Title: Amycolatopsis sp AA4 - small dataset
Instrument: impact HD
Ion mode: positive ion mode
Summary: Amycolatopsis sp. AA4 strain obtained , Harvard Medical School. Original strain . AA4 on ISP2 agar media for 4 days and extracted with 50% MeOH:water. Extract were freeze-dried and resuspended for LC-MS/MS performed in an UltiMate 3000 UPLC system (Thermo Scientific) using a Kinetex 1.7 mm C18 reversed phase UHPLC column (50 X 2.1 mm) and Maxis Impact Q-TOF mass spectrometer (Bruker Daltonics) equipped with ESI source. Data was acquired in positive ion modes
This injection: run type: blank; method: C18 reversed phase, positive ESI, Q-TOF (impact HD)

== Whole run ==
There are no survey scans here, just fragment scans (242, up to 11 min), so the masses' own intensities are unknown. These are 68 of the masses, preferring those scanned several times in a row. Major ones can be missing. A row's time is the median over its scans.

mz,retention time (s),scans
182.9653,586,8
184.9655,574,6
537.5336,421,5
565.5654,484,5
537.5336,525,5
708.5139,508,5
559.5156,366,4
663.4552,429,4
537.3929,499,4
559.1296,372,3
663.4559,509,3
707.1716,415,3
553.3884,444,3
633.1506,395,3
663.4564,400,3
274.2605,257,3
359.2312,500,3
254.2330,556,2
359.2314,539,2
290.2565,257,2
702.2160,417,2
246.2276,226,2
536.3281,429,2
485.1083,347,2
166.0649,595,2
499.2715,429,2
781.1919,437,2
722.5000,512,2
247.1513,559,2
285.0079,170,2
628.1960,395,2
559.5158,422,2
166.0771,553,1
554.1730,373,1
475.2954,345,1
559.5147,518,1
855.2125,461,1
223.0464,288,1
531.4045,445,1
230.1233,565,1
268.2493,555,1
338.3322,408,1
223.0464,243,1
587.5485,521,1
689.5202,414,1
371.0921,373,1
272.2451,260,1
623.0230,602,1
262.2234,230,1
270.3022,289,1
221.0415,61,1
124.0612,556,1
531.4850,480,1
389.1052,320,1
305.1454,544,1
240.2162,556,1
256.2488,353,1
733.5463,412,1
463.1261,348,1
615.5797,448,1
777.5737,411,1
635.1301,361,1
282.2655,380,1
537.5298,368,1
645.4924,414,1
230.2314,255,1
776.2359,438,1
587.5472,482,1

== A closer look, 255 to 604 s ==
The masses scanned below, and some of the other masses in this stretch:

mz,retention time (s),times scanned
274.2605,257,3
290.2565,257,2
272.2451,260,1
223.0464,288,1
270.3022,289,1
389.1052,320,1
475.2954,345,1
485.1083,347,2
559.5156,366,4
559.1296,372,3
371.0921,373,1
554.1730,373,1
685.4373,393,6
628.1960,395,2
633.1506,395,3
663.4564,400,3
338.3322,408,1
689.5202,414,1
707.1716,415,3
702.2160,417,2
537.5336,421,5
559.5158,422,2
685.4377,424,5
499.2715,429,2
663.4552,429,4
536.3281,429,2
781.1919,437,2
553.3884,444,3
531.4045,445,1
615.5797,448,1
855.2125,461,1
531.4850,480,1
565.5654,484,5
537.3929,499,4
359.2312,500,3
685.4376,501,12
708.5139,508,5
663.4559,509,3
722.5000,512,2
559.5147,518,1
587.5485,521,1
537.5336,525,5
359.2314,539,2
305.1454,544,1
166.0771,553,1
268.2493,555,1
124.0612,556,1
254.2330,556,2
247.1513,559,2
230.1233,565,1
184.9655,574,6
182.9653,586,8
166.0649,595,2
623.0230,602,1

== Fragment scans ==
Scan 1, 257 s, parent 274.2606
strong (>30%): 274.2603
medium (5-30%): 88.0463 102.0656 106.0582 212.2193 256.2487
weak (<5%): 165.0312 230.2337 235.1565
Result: Precursor loses H2O to 256.2487.

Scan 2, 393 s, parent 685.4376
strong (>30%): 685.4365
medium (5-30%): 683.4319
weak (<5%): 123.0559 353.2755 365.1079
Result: Ion formula C42H63NaO4P+; adduct and structure open. Another ion of the same compound would help confirm this.

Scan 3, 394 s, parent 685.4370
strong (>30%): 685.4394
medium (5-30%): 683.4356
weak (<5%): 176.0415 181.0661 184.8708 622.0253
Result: Ion formula C42H63NaO4P+; adduct and structure open. Another ion of the same compound would help confirm this.

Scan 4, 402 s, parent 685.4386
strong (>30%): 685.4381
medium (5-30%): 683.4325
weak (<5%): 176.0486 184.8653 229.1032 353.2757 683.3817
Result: Ion formula C42H63NaO4P+; adduct and structure open. Another ion of the same compound would help confirm this.

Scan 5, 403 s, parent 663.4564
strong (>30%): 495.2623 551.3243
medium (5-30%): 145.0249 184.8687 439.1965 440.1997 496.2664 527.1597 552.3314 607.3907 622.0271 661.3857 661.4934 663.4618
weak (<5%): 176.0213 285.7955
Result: Best ion formula, uncertain: C42H64O4P+. The call may need more than this one scan.

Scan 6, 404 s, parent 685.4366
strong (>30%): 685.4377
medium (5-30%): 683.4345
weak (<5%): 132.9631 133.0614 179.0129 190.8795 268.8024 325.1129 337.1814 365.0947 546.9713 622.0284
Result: Ion formula C42H63NaO4P+; adduct and structure open. Another ion of the same compound would help confirm this.

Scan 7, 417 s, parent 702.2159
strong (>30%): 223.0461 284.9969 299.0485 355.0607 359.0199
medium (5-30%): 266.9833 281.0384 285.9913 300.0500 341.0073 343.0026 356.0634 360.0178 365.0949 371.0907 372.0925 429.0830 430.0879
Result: Ranked ion formulas (unconfirmed): C32H36N3O15+ 0.09.

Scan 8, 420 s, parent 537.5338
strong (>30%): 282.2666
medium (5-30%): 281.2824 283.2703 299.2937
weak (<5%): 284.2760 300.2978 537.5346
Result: Ranked ion formulas (unconfirmed): C34H69N2O2+ 0.13.

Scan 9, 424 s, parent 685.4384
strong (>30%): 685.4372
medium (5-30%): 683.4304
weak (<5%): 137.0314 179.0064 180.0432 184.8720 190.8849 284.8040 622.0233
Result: Ion formula C42H63NaO4P+; adduct and structure open. Another ion of the same compound would help confirm this.

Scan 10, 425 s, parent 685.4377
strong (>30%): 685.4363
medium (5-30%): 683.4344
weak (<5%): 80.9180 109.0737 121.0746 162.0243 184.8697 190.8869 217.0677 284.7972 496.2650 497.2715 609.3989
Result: Ion formula C42H63NaO4P+; adduct and structure open. Another ion of the same compound would help confirm this.

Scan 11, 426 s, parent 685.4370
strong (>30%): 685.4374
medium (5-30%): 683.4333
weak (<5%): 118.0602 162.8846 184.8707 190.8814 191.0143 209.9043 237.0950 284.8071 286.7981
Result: Ion formula C42H63NaO4P+; adduct and structure open. Another ion of the same compound would help confirm this.

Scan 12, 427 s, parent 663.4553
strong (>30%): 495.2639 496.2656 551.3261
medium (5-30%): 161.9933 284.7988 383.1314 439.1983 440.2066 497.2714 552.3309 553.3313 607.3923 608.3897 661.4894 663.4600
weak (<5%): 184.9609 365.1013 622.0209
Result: Best ion formula, uncertain: C42H64O4P+. The call may need more than this one scan.
Peak assignments: 663.4600 = C42H64O4P+ (precursor) | 607.3923 = C38H56O4P+ (C4H8 lost) | 551.3261 = C34H48O4P+ | 495.2639 = C30H40O4P+

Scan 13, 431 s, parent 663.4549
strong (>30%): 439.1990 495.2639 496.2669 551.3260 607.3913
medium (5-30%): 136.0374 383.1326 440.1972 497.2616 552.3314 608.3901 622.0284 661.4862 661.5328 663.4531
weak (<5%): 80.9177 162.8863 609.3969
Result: Best ion formula, uncertain: C42H64O4P+. The call may need more than this one scan.
Peak assignments: 663.4531 = C42H64O4P+ (precursor) | 607.3913 = C38H56O4P+ (C4H8 lost) | 551.3260 = C34H48O4P+ | 495.2639 = C30H40O4P+

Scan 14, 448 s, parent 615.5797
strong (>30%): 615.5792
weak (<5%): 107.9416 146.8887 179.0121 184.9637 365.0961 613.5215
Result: Likely inorganic or metal-containing ion.

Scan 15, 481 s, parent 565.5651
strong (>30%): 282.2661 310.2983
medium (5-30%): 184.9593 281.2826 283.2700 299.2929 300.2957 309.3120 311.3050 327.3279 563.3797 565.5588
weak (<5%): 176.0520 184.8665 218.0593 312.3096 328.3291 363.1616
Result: Ranked ion formulas (unconfirmed): C36H73N2O2+ 0.09.

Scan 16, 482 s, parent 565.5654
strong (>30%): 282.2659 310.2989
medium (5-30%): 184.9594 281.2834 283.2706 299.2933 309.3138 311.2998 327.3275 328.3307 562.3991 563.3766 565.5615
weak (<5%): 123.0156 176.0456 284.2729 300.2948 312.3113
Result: Ranked ion formulas (unconfirmed): C36H73N2O2+ 0.18.

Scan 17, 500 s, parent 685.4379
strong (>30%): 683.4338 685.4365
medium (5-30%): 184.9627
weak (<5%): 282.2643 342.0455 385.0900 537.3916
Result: Best ion formula, uncertain: C42H63NaO4P+. Another ion of the same compound would help confirm this.

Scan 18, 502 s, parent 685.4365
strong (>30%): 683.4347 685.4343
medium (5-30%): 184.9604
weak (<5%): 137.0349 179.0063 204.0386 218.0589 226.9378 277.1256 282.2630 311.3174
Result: Best ion formula, uncertain: C42H63NaO4P+. Another ion of the same compound would help confirm this.

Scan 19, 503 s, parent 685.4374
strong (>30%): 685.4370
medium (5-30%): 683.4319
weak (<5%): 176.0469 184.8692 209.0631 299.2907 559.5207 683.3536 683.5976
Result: Best ion formula, uncertain: C42H63NaO4P+. Another ion of the same compound would help confirm this.

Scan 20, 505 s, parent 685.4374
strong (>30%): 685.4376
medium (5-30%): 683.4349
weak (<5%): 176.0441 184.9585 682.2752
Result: Ion formula C42H63NaO4P+; adduct and structure open. Another ion of the same compound would help confirm this.

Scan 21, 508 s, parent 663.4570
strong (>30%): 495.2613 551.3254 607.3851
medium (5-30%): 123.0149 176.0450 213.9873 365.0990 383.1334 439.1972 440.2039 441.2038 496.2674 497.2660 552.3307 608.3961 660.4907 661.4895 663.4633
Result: Ion formula C42H64O4P+; adduct and structure open. This scan alone may not settle the call.

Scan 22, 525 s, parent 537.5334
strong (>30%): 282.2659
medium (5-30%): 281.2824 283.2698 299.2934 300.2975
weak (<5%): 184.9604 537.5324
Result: Ranked ion formulas (unconfirmed): C34H69N2O2+ 0.10.

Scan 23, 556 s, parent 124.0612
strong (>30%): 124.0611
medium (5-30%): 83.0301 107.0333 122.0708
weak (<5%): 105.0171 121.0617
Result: Precursor loses NH3 to 107.0333.

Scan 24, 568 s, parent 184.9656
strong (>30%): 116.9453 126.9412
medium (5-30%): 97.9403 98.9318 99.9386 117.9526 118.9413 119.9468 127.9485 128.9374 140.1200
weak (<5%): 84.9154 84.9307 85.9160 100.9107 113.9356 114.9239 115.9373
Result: Likely inorganic or metal-containing ion.

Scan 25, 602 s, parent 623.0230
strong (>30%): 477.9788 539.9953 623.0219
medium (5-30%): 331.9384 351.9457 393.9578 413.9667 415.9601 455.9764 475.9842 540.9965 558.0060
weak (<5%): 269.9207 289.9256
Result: Likely inorganic or metal-containing ion.

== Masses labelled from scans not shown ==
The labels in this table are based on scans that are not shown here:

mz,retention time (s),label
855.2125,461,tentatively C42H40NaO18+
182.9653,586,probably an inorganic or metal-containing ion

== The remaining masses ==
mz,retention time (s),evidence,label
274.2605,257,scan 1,unlabelled
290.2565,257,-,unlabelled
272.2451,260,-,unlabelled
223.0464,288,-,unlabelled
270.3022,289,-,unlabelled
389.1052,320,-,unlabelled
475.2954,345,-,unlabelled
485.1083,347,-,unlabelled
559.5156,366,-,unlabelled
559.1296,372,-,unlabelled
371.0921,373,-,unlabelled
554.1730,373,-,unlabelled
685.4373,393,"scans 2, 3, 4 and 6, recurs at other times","probably C42H63NaO4P+ (perhaps background, or a peak's tail)"
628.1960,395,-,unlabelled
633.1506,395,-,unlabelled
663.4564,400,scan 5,tentatively C42H64O4P+
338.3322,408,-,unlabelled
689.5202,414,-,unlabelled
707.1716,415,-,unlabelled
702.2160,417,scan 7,unlabelled
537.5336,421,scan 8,unlabelled
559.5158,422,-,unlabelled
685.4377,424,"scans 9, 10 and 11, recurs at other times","probably C42H63NaO4P+ (perhaps background, or a peak's tail)"
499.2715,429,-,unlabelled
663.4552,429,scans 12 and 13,tentatively C42H64O4P+
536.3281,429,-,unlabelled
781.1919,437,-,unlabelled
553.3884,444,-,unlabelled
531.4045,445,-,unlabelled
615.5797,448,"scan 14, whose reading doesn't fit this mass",unlabelled
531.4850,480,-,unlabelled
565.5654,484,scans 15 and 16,unlabelled
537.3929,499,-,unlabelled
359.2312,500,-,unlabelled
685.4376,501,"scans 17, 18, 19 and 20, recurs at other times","tentatively C42H63NaO4P+ (perhaps background, or a peak's tail)"
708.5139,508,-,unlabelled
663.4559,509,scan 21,probably C42H64O4P+
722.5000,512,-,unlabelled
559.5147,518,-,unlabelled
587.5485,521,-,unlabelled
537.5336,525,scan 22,unlabelled
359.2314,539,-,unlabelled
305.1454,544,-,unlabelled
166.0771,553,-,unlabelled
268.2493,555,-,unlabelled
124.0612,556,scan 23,unlabelled
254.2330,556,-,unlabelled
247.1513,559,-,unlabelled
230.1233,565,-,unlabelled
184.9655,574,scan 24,probably an inorganic or metal-containing ion
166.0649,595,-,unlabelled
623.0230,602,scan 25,probably an inorganic or metal-containing ion